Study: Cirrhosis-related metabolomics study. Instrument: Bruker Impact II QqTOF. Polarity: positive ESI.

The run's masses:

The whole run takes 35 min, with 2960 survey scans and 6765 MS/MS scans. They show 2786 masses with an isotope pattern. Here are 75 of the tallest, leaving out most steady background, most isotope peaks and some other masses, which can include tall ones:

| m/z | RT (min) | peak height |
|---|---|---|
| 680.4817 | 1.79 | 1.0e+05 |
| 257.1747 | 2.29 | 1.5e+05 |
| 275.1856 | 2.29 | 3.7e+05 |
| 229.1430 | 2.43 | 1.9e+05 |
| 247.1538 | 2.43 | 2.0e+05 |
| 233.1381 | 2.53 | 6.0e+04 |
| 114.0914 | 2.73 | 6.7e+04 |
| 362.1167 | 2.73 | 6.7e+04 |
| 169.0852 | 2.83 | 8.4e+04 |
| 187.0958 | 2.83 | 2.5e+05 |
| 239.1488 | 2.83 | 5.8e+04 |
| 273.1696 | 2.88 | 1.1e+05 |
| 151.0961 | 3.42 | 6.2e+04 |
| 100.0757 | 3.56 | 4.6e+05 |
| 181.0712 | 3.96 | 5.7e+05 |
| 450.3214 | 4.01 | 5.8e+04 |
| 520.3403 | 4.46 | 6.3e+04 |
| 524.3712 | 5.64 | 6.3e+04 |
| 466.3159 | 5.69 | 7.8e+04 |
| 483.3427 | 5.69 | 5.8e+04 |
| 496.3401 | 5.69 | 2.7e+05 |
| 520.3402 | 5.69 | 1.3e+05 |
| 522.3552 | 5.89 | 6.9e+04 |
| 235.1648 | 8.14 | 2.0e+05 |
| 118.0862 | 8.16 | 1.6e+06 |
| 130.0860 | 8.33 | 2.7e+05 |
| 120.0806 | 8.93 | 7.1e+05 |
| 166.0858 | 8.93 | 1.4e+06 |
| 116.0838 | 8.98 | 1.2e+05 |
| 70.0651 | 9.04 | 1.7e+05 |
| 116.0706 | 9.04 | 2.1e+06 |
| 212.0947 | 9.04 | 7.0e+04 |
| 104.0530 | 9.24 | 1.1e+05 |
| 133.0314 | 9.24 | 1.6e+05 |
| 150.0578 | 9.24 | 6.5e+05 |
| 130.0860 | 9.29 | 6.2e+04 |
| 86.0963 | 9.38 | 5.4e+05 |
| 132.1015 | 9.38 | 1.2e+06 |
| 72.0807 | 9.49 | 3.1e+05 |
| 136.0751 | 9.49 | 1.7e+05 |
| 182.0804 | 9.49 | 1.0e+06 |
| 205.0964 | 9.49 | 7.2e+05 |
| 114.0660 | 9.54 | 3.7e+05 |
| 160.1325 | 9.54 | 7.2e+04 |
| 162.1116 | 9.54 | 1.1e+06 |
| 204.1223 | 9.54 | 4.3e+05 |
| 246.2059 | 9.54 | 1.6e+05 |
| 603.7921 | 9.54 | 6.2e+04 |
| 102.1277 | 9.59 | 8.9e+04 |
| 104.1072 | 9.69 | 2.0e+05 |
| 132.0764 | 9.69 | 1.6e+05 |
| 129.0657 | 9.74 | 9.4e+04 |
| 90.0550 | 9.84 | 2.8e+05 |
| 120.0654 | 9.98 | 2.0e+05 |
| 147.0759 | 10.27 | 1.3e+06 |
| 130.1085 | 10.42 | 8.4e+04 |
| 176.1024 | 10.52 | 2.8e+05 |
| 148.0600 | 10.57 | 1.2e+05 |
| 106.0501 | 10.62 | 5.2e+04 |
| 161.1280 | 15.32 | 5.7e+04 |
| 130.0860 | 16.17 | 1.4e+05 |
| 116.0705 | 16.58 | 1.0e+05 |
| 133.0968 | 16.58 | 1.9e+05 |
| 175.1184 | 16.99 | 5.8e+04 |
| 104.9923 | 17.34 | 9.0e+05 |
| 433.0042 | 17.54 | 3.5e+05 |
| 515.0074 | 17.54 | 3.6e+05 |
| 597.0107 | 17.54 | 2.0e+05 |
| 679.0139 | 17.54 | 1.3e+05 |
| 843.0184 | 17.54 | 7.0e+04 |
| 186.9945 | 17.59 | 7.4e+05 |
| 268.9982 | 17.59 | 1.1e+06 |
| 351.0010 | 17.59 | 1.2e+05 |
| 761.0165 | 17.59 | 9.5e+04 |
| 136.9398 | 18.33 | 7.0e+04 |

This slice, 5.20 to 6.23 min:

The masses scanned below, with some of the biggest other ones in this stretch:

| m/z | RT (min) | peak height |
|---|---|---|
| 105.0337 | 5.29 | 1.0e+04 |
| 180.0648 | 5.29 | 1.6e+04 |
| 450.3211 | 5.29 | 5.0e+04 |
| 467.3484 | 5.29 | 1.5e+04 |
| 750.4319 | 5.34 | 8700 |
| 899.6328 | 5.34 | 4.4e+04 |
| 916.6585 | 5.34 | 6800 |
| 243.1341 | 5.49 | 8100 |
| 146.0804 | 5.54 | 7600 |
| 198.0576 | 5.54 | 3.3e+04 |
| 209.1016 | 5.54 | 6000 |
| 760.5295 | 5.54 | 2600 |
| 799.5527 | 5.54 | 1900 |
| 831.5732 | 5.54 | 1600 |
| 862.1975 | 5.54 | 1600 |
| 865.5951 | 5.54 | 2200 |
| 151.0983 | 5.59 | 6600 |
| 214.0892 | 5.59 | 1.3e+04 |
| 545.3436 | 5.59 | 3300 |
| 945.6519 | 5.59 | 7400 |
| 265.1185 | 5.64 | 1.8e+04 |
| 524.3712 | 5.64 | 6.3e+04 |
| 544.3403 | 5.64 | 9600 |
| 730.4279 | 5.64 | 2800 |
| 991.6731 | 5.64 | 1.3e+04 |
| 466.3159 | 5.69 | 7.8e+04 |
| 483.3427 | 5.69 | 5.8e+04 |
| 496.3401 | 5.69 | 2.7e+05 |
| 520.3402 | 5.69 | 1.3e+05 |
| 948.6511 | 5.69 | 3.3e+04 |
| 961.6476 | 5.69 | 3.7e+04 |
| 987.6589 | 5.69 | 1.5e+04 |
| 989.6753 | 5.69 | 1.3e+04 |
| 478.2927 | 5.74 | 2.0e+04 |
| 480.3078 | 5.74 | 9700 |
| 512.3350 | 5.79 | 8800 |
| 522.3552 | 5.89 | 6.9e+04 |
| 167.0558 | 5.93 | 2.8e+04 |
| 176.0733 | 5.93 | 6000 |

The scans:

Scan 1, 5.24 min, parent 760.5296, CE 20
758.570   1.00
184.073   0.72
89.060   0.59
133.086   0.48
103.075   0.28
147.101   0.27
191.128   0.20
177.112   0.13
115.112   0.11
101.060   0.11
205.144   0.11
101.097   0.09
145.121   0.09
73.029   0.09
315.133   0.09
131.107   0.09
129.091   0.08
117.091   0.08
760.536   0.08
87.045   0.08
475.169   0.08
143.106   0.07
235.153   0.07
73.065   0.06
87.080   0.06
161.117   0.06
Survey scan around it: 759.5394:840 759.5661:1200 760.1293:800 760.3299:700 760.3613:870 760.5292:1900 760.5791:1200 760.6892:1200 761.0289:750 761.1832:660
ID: Fragments with one fitting formula: 89.060 C4H9O2+, 87.045 C4H7O2+, 73.029 C3H5O2+. Often a marker: 89.060 (polyethylene glycol unit); isomers are possible. The spectrum may be mixed.

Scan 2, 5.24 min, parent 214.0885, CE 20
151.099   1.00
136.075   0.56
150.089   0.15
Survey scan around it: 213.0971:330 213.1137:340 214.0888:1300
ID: C10H16NO2S+; most likely C10H15NO2S as [M+H]+. No structure assigned. Class: Pyridines and derivatives. A better scan would help confirm this.
Structure candidates for C10H15NO2S [M+H]+, most likely first:
4-methoxy-3,5-dimethyl-2-(methylsulfinylmethyl)pyridine, COc1c(C)cnc(CS(C)=O)c1C (0.41)
none of these (0.59)
Peaks:
136.075 C8H10NO+

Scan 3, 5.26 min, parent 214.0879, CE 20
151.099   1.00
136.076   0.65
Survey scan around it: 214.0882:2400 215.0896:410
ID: C10H16NO2S+; most likely C10H15NO2S as [M+H]+. No structure assigned.
Structure candidates for C10H15NO2S [M+H]+, most likely first:
4-methoxy-3,5-dimethyl-2-(methylsulfinylmethyl)pyridine, COc1c(C)cnc(CS(C)=O)c1C (0.45)
none of these (0.55)
Peaks:
136.076 C8H10NO+

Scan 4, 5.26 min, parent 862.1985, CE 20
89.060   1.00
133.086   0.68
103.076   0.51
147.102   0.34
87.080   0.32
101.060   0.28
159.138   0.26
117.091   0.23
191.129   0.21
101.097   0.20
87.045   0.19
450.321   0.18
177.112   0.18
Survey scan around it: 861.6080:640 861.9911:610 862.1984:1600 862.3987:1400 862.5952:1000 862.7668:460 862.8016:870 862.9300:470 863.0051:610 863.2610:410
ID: Fragments with one fitting formula: 89.060 C4H9O2+, 87.045 C4H7O2+. Often a marker: 89.060 (polyethylene glycol unit); isomers are possible. The spectrum may be mixed.

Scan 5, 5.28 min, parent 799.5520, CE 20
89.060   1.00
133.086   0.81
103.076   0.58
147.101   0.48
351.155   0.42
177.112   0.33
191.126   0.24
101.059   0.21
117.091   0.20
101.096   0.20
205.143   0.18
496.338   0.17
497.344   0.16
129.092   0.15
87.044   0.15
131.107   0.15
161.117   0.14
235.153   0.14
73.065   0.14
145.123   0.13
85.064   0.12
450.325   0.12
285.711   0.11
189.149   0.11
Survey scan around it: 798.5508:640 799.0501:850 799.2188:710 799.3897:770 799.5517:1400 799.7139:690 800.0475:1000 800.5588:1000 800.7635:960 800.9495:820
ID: Fragments with one fitting formula: 89.060 C4H9O2+, 87.044 C4H7O2+. Often a marker: 89.060 (polyethylene glycol unit); isomers are possible. The spectrum may be mixed.

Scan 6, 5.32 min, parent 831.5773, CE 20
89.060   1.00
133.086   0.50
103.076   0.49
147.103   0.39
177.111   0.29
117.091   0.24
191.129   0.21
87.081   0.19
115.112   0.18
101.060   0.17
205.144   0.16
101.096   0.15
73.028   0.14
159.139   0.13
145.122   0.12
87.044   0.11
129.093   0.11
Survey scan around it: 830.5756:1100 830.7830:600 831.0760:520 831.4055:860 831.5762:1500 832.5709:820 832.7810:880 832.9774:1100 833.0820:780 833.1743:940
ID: Fragments with one fitting formula: 89.060 C4H9O2+, 87.044 C4H7O2+, 73.028 C3H5O2+. Often a marker: 89.060 (polyethylene glycol unit); isomers are possible. The spectrum may be mixed.

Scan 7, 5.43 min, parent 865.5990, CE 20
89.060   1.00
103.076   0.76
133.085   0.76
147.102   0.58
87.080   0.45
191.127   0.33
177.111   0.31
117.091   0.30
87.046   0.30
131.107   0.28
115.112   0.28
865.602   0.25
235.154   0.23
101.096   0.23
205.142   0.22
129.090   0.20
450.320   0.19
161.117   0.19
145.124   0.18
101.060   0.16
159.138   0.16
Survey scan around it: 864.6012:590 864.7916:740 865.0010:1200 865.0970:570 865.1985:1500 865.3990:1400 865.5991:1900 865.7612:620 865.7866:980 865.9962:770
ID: Fragments with one fitting formula: 89.060 C4H9O2+, 87.046 C4H7O2+. Often a marker: 89.060 (polyethylene glycol unit); isomers are possible. The spectrum may be mixed.

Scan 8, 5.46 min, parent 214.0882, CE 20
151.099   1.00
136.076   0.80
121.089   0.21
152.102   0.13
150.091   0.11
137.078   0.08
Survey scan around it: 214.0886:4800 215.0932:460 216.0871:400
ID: C10H16NO2S+; most likely C10H15NO2S as [M+H]+. No structure assigned.
Structure candidates for C10H15NO2S [M+H]+, most likely first:
4-methoxy-3,5-dimethyl-2-(methylsulfinylmethyl)pyridine, COc1c(C)cnc(CS(C)=O)c1C (0.45)
none of these (0.55)
Peaks:
136.076 C8H10NO+
150.091 C9H12NO+

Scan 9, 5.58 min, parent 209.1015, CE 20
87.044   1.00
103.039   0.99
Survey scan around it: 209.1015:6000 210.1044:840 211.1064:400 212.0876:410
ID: Composition C8H17O6+; not identified further.
Peaks:
87.044 C4H7O2+
103.039 C4H7O3+

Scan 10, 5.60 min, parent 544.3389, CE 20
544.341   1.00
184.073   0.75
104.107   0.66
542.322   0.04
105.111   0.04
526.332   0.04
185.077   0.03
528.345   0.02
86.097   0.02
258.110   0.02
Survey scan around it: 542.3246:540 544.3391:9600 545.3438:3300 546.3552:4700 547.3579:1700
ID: Probably LPC 20:4, C28H50NO7P, as [M+H]+.
Peaks:
104.107 C5H14NO+
184.073 C5H15NO4P+
526.332 C28H49NO6P+
544.341 C28H51NO7P+ precursor

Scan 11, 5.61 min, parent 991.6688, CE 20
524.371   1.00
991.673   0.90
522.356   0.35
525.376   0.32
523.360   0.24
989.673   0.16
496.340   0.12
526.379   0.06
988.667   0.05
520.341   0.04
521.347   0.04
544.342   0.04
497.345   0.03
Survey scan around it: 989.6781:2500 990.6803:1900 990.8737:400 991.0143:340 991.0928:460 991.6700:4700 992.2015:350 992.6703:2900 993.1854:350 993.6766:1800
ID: Composition C48H101N2O14P2+; not identified further. A better scan would help confirm this. Some main peaks are unassigned, so the spectrum may be mixed.

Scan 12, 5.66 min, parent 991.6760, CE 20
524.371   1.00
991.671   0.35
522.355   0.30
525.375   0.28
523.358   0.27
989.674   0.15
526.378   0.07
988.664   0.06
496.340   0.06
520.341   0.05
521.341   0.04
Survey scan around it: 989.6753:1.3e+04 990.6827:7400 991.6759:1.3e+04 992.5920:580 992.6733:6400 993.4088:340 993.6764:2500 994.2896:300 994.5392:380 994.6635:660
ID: Composition C48H101N2O14P2+; not identified further. A better scan would help confirm this. Some main peaks are unassigned, so the spectrum may be mixed.

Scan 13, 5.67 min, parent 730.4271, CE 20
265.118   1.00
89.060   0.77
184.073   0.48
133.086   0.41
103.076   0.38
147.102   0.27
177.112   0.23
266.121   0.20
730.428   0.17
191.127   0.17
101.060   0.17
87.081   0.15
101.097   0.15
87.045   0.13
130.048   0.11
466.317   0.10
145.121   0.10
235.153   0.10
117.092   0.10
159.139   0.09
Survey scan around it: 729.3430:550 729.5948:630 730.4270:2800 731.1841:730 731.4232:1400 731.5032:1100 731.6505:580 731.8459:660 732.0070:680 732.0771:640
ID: Fragments with one fitting formula: 89.060 C4H9O2+, 87.045 C4H7O2+. Often a marker: 89.060 (polyethylene glycol unit); isomers are possible.

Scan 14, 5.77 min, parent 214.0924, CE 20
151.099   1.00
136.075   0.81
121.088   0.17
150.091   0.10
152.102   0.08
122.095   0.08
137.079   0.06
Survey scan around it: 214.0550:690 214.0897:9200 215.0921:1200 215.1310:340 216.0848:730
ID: C10H16NO2S+; most likely C10H15NO2S as [M+H]+. No structure assigned.
Structure candidates for C10H15NO2S [M+H]+, most likely first:
4-methoxy-3,5-dimethyl-2-(methylsulfinylmethyl)pyridine, COc1c(C)cnc(CS(C)=O)c1C (0.45)
none of these (0.55)
Peaks:
122.095 C8H12N+
136.075 C8H10NO+
150.091 C9H12NO+

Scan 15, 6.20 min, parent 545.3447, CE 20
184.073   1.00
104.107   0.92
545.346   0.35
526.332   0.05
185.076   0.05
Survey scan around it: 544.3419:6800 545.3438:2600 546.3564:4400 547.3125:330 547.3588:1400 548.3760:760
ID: A weak lead: LPC 20:4, C28H50NO7P, [M+H]+. What was isolated is the M+1 isotope of that ion.

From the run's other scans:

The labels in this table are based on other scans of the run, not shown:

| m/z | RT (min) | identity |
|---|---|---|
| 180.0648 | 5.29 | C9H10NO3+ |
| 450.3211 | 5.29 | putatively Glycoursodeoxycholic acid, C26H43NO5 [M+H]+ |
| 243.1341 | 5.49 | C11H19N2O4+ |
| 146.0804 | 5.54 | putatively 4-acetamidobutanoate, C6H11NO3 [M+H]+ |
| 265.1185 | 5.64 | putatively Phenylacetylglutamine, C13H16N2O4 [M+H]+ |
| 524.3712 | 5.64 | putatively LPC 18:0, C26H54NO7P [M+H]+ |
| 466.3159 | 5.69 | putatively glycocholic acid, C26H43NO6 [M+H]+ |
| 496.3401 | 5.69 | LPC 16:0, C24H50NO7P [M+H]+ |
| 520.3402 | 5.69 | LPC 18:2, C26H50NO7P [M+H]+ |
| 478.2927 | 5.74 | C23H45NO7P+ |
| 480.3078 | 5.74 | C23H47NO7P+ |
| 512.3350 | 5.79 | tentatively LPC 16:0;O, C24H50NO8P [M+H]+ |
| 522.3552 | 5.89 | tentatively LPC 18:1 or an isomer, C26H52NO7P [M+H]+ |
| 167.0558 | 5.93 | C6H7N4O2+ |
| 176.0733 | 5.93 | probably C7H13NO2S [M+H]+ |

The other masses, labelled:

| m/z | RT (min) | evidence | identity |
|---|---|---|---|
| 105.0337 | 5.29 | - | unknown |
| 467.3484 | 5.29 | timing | probably [M+NH4]+ of the molecule that gives 450.3211 (putatively Glycoursodeoxycholic acid) |
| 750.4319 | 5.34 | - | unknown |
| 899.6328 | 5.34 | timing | probably [2M+H]+ of the molecule that gives 450.3211 (putatively Glycoursodeoxycholic acid) |
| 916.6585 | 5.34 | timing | probably [2M+NH4]+ of the molecule that gives 450.3211 (putatively Glycoursodeoxycholic acid) |
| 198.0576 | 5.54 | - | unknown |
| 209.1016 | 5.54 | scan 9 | C8H17O6+ |
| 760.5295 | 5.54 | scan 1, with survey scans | probably an isotope peak of 760.1990 |
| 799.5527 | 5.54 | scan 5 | unknown |
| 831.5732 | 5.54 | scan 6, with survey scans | probably an isotope peak of 831.2438 |
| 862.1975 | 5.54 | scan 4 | unknown |
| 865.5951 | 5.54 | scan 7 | unknown |
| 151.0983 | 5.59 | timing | probably an in-source fragment of the molecule that gives 214.0892 (C10H15NO2S) |
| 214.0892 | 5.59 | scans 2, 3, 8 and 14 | probably C10H15NO2S [M+H]+ |
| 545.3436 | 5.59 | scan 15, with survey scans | probably an isotope peak of 544.3403 |
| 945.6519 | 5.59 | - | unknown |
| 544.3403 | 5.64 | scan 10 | likely LPC 20:4, C28H50NO7P [M+H]+ |
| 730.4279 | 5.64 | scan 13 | unknown |
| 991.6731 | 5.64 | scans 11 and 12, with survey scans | probably an isotope peak of 989.6753, and not the ion that its scan alone suggests |
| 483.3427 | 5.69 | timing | probably [M+NH4]+ of the molecule that gives 466.3159 (putatively glycocholic acid) |
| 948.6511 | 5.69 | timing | probably [2M+NH4]+ of the molecule that gives 466.3159 (putatively glycocholic acid) |
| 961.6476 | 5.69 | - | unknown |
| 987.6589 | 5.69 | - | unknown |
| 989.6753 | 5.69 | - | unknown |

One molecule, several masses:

- At 5.29 min, 4 masses probably come from one molecule, putatively Glycoursodeoxycholic acid (C26H43NO5): 450.3211 [M+H]+, 467.3484 [M+NH4]+, 899.6328 [2M+H]+ and 916.6585 [2M+NH4]+.
- At 5.59 min, 2 masses probably come from one molecule, C10H15NO2S: 214.0892 [M+H]+ and 151.0983 fragment.
- At 5.69 min, 3 masses probably come from one molecule, putatively glycocholic acid (C26H43NO6): 466.3159 [M+H]+, 483.3427 [M+NH4]+ and 948.6511 [2M+NH4]+.